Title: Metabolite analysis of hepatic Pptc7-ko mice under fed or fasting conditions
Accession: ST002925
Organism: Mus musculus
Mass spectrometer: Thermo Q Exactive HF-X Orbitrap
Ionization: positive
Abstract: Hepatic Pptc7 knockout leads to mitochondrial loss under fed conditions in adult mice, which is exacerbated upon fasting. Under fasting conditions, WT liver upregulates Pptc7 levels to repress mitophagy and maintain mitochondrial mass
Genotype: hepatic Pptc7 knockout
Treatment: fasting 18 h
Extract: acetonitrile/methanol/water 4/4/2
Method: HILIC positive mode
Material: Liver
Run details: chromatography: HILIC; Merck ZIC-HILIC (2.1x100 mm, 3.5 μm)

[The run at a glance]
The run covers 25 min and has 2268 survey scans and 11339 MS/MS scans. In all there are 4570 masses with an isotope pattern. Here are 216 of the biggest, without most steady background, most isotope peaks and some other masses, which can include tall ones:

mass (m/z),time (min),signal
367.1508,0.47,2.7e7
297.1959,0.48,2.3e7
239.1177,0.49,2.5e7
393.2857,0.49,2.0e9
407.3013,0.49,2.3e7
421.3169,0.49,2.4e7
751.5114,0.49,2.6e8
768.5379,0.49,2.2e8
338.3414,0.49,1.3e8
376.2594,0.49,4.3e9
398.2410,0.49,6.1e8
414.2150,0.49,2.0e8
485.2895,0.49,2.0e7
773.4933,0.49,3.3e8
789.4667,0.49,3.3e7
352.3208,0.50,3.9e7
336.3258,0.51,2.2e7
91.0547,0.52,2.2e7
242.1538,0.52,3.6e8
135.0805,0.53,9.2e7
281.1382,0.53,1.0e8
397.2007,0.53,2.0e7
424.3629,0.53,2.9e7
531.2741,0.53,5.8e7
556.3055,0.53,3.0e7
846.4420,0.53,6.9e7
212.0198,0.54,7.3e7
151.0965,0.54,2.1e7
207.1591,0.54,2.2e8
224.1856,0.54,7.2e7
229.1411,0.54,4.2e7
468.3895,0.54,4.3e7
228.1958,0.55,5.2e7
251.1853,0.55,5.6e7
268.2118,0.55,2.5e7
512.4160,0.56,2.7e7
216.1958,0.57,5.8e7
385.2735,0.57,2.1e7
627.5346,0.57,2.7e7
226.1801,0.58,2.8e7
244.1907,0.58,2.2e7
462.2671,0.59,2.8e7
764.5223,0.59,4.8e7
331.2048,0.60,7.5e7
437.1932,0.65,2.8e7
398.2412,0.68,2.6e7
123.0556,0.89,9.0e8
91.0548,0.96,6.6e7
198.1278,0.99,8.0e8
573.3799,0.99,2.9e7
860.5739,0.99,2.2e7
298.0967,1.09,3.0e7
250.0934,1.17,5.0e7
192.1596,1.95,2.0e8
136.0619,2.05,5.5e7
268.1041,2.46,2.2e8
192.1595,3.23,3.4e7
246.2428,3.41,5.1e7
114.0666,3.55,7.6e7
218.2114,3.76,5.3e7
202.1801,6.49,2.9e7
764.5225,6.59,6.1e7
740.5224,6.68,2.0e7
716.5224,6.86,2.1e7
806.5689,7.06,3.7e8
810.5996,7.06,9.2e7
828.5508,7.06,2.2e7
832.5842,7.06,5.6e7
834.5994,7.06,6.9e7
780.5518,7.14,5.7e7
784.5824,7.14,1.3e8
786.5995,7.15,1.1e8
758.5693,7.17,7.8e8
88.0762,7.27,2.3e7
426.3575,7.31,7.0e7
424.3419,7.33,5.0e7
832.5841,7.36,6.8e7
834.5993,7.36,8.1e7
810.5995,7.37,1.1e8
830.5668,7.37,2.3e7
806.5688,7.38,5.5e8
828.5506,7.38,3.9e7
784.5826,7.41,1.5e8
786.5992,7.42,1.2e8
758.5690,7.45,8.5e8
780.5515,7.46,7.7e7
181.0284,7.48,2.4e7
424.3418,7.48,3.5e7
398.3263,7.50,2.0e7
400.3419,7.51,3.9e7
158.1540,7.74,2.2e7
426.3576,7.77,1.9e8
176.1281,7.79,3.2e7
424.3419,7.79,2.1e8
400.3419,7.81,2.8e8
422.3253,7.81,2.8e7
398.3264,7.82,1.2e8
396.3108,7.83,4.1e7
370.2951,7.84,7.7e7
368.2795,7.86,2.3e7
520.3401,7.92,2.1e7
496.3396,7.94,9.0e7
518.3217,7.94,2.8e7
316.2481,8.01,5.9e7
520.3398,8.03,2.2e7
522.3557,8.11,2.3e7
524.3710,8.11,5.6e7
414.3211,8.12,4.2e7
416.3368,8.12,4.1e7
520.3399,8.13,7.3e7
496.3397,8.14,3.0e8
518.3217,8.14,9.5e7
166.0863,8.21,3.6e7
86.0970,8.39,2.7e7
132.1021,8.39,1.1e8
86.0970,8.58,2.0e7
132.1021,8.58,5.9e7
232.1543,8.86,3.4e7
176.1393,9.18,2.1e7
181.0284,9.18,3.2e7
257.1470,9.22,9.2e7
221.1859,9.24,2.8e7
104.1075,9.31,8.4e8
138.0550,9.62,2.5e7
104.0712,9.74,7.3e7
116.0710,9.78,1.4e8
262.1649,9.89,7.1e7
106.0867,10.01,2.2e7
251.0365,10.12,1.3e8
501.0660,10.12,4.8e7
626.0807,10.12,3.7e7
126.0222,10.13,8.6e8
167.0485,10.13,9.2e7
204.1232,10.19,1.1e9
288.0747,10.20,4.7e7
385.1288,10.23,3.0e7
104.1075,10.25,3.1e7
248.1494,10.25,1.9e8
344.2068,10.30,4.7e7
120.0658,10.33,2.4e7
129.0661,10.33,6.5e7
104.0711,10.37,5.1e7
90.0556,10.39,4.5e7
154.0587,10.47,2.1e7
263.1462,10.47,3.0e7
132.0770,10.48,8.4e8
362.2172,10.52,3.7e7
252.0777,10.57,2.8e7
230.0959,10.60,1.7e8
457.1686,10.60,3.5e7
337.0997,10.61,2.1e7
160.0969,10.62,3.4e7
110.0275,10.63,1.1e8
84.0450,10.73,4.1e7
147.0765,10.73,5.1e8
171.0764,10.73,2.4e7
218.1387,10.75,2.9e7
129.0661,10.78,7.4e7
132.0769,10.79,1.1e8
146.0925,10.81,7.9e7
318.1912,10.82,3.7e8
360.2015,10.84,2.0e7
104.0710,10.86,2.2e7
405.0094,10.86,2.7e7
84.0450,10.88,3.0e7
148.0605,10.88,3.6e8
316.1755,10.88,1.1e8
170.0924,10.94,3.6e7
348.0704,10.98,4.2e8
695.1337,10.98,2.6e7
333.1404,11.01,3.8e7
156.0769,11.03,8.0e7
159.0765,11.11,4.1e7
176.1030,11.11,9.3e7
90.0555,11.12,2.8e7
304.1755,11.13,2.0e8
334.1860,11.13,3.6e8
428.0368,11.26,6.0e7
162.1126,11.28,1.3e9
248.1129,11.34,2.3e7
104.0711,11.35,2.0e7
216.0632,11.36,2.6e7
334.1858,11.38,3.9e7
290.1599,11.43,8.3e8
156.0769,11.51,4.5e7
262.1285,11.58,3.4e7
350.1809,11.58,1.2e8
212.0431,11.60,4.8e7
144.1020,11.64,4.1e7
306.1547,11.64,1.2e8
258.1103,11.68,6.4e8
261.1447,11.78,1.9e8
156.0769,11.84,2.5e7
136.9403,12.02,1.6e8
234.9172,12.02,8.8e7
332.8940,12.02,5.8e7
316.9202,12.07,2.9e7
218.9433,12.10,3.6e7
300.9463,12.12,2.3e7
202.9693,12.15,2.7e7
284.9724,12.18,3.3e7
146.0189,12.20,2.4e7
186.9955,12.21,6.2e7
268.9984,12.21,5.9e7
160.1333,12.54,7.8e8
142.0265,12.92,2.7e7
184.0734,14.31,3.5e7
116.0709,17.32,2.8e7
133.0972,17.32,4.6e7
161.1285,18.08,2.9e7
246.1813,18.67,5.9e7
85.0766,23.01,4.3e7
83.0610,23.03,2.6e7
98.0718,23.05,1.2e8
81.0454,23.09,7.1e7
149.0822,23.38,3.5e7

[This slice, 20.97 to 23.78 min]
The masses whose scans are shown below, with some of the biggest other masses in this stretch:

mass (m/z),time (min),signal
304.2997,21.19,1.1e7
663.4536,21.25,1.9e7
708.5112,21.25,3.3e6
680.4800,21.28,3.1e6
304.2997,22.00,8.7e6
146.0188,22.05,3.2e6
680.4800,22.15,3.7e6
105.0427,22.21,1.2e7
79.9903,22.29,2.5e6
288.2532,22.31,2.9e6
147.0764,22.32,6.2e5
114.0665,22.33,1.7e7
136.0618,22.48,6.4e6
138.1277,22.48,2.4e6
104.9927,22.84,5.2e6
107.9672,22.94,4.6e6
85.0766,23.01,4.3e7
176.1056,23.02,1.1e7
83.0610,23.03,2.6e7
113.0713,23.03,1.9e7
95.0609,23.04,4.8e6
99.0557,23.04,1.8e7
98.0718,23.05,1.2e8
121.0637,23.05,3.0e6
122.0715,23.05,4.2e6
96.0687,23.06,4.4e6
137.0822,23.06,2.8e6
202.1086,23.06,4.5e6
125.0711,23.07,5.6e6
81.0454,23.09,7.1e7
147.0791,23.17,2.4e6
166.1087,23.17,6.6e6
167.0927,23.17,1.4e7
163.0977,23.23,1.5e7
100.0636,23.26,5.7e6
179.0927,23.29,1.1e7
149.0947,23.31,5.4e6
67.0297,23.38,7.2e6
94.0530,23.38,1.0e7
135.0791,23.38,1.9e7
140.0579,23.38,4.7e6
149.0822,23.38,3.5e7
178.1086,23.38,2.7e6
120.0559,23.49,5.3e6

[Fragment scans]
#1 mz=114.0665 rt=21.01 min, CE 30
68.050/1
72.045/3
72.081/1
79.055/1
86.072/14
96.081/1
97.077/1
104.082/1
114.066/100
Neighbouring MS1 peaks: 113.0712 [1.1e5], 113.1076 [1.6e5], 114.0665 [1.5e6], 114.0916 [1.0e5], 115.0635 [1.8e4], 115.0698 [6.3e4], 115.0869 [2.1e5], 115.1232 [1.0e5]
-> Tentatively Creatinine, CN1CC(=O)NC1=N or a related isomer (C4H7N3O, [M+H]+). Confidence 0.54. Class: Carboxylic acids and derivatives.
Possible structures (probability): Creatinine, CN1CC(=O)NC1=N as [M+H]+, p=38%; Creatine, CN(CC(=O)O)C(=N)N as [M+H-H2O]+, p=7%; other, p=55%
Peak assignments: m/z 114.066 C4H8N3O+ (precursor); m/z 86.072 C3H8N3+ loss of CO; m/z 72.045 C3H6NO+ loss of CH2N2

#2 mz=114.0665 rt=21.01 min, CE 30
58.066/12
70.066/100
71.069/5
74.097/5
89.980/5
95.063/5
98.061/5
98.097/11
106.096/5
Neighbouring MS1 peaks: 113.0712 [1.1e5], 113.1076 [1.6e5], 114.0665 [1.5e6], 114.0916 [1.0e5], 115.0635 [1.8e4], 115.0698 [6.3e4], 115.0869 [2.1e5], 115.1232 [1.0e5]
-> Ion formula C4H8N3O+; adduct and structure open. This scan alone may not settle the call.

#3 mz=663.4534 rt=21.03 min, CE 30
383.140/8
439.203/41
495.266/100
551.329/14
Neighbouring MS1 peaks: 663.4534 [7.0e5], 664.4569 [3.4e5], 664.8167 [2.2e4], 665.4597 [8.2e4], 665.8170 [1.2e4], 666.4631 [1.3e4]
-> [M+H]+ of C42H63O4P; probably Tris(2,4-di-tert-butylphenyl)phosphate, CC(C)(C)c1ccc(OP(=O)(Oc2ccc(C(C)(C)C)cc2C(C)(C)C)Oc2ccc(C(C)(C)C)cc2C(C)(C)C)c(C(C)(C)C)c1 or a near isomer. Confidence 0.73.
Possible structures for C42H63O4P [M+H]+ (probability): Tris(2,4-di-tert-butylphenyl)phosphate, CC(C)(C)c1ccc(OP(=O)(Oc2ccc(C(C)(C)C)cc2C(C)(C)C)Oc2ccc(C(C)(C)C)cc2C(C)(C)C)c(C(C)(C)C)c1, p=39%; tris(3,5-ditert-butylphenyl) phosphate, CC(C)(C)c1cc(OP(=O)(Oc2cc(C(C)(C)C)cc(C(C)(C)C)c2)Oc2cc(C(C)(C)C)cc(C(C)(C)C)c2)cc(C(C)(C)C)c1, p=4%; other, p=57%
Peak assignments: m/z 551.329 C34H48O4P+ loss of C8H16; m/z 495.266 C30H40O4P+ loss of C12H24; m/z 439.203 C26H32O4P+

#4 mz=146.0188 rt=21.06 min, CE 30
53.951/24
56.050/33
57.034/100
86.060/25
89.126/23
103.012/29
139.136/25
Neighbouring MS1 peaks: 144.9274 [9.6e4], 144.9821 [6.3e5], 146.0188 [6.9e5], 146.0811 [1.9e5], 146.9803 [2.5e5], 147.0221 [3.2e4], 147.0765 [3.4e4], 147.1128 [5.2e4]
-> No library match. No confident formula.

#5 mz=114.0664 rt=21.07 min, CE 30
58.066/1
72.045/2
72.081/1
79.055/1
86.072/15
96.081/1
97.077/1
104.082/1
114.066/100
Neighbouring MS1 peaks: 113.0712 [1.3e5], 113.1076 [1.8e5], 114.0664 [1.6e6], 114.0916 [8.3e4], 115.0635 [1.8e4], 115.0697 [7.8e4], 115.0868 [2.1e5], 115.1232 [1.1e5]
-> Tentatively Creatinine, CN1CC(=O)NC1=N or a related isomer (C4H7N3O, [M+H]+). Confidence 0.54.
Possible structures (probability): Creatinine, CN1CC(=O)NC1=N as [M+H]+, p=38%; Creatine, CN(CC(=O)O)C(=N)N as [M+H-H2O]+, p=7%; other, p=55%
Peak assignments: m/z 114.066 C4H8N3O+ (precursor); m/z 86.072 C3H8N3+ loss of CO; m/z 72.045 C3H6NO+ loss of CH2N2; m/z 58.066 C3H8N+ loss of CN2O

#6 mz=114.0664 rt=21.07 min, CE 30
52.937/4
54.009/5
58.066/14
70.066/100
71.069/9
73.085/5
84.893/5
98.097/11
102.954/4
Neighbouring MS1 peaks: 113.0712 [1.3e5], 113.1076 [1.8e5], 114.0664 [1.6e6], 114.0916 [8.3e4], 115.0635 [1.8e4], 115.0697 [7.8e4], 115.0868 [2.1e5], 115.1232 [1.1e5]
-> Ion C4H8N3O+, likely [M+H]+ of C4H7N3O; structure open.

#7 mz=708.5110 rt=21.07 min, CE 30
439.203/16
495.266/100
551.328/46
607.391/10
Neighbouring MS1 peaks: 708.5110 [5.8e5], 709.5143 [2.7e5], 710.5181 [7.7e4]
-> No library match. Tentative formulas, best first: C46H66N3O3+ 0.08.

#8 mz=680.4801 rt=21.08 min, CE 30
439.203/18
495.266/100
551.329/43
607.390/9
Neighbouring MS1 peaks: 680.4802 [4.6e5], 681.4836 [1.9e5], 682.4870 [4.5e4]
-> Tentatively Tris(2,4-di-tert-butylphenyl)phosphate, CC(C)(C)c1ccc(OP(=O)(Oc2ccc(C(C)(C)C)cc2C(C)(C)C)Oc2ccc(C(C)(C)C)cc2C(C)(C)C)c(C(C)(C)C)c1 or a related isomer (C42H63O4P, [M+NH4]+). Confidence 0.62. Class: Organic phosphoric acids and derivatives.
Possible structures for C42H63O4P [M+NH4]+ (probability): Tris(2,4-di-tert-butylphenyl)phosphate, CC(C)(C)c1ccc(OP(=O)(Oc2ccc(C(C)(C)C)cc2C(C)(C)C)Oc2ccc(C(C)(C)C)cc2C(C)(C)C)c(C(C)(C)C)c1, p=31%; other, p=69%
Peak assignments: m/z 551.329 C34H48O4P+ loss of C8H19N; m/z 495.266 C30H40O4P+ loss of C12H27N; m/z 439.203 C26H32O4P+

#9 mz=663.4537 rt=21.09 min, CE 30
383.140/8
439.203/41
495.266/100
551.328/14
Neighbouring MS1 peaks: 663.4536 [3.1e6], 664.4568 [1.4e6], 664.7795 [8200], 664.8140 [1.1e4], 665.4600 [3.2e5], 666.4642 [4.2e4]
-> [M+H]+ of C42H63O4P; probably Tris(2,4-di-tert-butylphenyl)phosphate, CC(C)(C)c1ccc(OP(=O)(Oc2ccc(C(C)(C)C)cc2C(C)(C)C)Oc2ccc(C(C)(C)C)cc2C(C)(C)C)c(C(C)(C)C)c1 or a near isomer. Confidence 0.83.
Possible structures for C42H63O4P [M+H]+ (probability): Tris(2,4-di-tert-butylphenyl)phosphate, CC(C)(C)c1ccc(OP(=O)(Oc2ccc(C(C)(C)C)cc2C(C)(C)C)Oc2ccc(C(C)(C)C)cc2C(C)(C)C)c(C(C)(C)C)c1, p=43%; tris(3,5-ditert-butylphenyl) phosphate, CC(C)(C)c1cc(OP(=O)(Oc2cc(C(C)(C)C)cc(C(C)(C)C)c2)Oc2cc(C(C)(C)C)cc(C(C)(C)C)c2)cc(C(C)(C)C)c1, p=3%; other, p=54%
Peak assignments: m/z 551.328 C34H48O4P+ loss of C8H16; m/z 495.266 C30H40O4P+ loss of C12H24; m/z 439.203 C26H32O4P+

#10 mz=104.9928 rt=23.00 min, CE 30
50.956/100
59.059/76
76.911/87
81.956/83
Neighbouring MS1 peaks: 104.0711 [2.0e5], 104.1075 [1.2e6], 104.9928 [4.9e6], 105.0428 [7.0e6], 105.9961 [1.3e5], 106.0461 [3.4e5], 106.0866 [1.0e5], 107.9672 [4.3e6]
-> Reads as inorganic or metal-containing ion. Confidence 0.65. The spectrum may be mixed.

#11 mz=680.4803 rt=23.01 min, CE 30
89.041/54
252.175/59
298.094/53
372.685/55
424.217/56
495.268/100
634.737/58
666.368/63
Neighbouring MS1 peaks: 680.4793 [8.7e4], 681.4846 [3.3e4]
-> Ion formula C42H67NO4P+; adduct and structure open. This ion alone may not settle the call. Some main peaks are unassigned, so the spectrum may be mixed.

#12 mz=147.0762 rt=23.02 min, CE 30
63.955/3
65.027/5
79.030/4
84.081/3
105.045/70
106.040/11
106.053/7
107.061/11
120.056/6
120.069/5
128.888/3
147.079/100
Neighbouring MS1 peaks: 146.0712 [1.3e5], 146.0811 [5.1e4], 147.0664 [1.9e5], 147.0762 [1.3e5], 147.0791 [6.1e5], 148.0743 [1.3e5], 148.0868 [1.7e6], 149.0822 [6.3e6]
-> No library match. No confident formula.

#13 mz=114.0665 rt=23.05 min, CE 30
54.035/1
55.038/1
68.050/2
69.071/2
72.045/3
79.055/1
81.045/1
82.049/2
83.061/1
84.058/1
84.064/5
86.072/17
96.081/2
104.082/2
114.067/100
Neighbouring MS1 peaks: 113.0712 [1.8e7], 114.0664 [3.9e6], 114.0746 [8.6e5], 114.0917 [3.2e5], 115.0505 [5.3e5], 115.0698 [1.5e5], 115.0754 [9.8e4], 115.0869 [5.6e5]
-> Tentatively Creatinine, CN1CC(=O)NC1=N or a related isomer (C4H7N3O, [M+H]+). Confidence 0.51.
Possible structures (probability): Creatinine, CN1CC(=O)NC1=N as [M+H]+, p=36%; Creatine, CN(CC(=O)O)C(=N)N as [M+H-H2O]+, p=7%; other, p=57%
Peak assignments: m/z 114.067 C4H8N3O+ (precursor); m/z 86.072 C3H8N3+ loss of CO; m/z 72.045 C3H6NO+ loss of CH2N2; m/z 54.035 C3H4N+ loss of CH4N2O

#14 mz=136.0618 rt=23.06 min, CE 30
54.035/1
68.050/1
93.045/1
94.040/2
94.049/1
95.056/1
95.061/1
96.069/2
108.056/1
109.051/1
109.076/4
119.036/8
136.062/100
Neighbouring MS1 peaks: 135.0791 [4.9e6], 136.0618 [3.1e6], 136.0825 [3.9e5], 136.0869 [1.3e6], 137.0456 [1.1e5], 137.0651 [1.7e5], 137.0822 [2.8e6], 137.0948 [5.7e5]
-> Ion formula C5H6N5+; adduct and structure open. This scan alone may not settle the call. Confidence 0.98.
Peak assignments: m/z 136.062 C5H6N5+ (precursor); m/z 119.036 C5H3N4+ loss of NH3; m/z 109.051 C4H5N4+ loss of HCN; m/z 94.040 C4H4N3+ loss of CH2N2; m/z 54.035 C3H4N+ loss of C2H2N4

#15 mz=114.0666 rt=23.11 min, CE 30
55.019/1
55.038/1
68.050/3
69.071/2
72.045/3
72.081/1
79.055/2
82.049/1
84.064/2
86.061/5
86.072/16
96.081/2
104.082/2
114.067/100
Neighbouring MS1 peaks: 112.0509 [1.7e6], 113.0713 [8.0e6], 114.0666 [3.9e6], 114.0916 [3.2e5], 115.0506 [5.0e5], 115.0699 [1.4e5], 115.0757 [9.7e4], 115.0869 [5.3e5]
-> Tentatively Creatinine, CN1CC(=O)NC1=N or a related isomer (C4H7N3O, [M+H]+). Confidence 0.51.
Possible structures (probability): Creatinine, CN1CC(=O)NC1=N as [M+H]+, p=36%; Creatine, CN(CC(=O)O)C(=N)N as [M+H-H2O]+, p=7%; other, p=57%
Peak assignments: m/z 114.067 C4H8N3O+ (precursor); m/z 86.072 C3H8N3+ loss of CO; m/z 72.045 C3H6NO+ loss of CH2N2; m/z 55.019 C3H3O+ loss of CH5N3

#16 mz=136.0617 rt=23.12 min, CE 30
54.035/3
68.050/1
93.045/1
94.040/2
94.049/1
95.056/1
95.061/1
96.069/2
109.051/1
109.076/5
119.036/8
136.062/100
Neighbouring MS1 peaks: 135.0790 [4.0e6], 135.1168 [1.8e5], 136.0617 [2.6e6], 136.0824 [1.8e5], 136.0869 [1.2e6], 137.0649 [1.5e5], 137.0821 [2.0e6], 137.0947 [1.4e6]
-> Ion formula C5H6N5+; adduct and structure open. This scan alone may not settle the call. Confidence 0.98.
Peak assignments: m/z 136.062 C5H6N5+ (precursor); m/z 119.036 C5H3N4+ loss of NH3; m/z 109.051 C4H5N4+ loss of HCN; m/z 94.040 C4H4N3+ loss of CH2N2; m/z 54.035 C3H4N+ loss of C2H2N4

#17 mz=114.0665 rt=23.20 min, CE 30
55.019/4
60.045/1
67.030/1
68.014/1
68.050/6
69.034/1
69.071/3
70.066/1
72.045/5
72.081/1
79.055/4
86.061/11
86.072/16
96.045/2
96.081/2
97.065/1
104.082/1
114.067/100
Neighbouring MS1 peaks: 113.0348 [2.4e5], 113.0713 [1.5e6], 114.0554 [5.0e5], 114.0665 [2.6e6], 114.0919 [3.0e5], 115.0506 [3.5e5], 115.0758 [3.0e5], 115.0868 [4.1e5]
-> Tentative composition C4H8N3O+. This scan alone may not settle the call.

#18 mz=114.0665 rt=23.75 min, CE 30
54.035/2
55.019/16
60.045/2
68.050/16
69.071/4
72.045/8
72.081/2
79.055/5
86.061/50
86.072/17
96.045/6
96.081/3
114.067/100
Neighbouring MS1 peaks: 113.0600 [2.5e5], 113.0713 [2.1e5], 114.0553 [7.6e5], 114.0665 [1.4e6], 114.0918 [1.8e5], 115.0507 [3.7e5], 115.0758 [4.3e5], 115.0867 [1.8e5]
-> Tentative composition C4H8N3O+. The call may need more than this one scan.

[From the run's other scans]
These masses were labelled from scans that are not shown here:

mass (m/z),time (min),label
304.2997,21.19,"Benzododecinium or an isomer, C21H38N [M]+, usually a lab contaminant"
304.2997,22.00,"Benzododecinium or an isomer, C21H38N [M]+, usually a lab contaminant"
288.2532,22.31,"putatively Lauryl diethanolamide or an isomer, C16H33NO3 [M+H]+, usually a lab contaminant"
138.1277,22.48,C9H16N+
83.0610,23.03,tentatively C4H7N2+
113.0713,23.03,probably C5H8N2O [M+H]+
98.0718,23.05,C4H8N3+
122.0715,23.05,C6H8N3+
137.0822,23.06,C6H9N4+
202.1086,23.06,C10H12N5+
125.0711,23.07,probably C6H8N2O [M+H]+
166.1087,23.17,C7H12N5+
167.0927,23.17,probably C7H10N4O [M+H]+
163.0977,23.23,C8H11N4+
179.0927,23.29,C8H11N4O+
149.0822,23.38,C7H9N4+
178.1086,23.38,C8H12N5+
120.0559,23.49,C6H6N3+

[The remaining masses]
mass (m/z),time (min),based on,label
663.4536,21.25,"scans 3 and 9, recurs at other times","likely Tris(2,4-di-tert-butylphenyl)phosphate or an isomer, C42H63O4P [M+H]+, usually a lab contaminant (perhaps background, or a peak's tail)"
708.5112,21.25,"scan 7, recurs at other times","unknown (perhaps background, or a peak's tail)"
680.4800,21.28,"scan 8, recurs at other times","tentatively Tris(2,4-di-tert-butylphenyl)phosphate or an isomer, C42H63O4P [M+NH4]+, usually a lab contaminant (perhaps background, or a peak's tail)"
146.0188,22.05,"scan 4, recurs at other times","unknown (perhaps background, or a peak's tail)"
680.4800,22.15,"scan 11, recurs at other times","probably C42H67NO4P+ (the spectrum may be mixed) (perhaps background, or a peak's tail)"
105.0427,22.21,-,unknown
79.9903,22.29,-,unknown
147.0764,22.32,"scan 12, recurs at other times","unknown (perhaps background, or a peak's tail)"
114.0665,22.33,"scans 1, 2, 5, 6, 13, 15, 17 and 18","tentatively Creatinine or an isomer, C4H7N3O [M+H]+"
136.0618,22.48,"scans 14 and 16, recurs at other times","probably C5H6N5+ (perhaps background, or a peak's tail)"
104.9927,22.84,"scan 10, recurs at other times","probably an inorganic or metal-containing ion (perhaps background, or a peak's tail)"
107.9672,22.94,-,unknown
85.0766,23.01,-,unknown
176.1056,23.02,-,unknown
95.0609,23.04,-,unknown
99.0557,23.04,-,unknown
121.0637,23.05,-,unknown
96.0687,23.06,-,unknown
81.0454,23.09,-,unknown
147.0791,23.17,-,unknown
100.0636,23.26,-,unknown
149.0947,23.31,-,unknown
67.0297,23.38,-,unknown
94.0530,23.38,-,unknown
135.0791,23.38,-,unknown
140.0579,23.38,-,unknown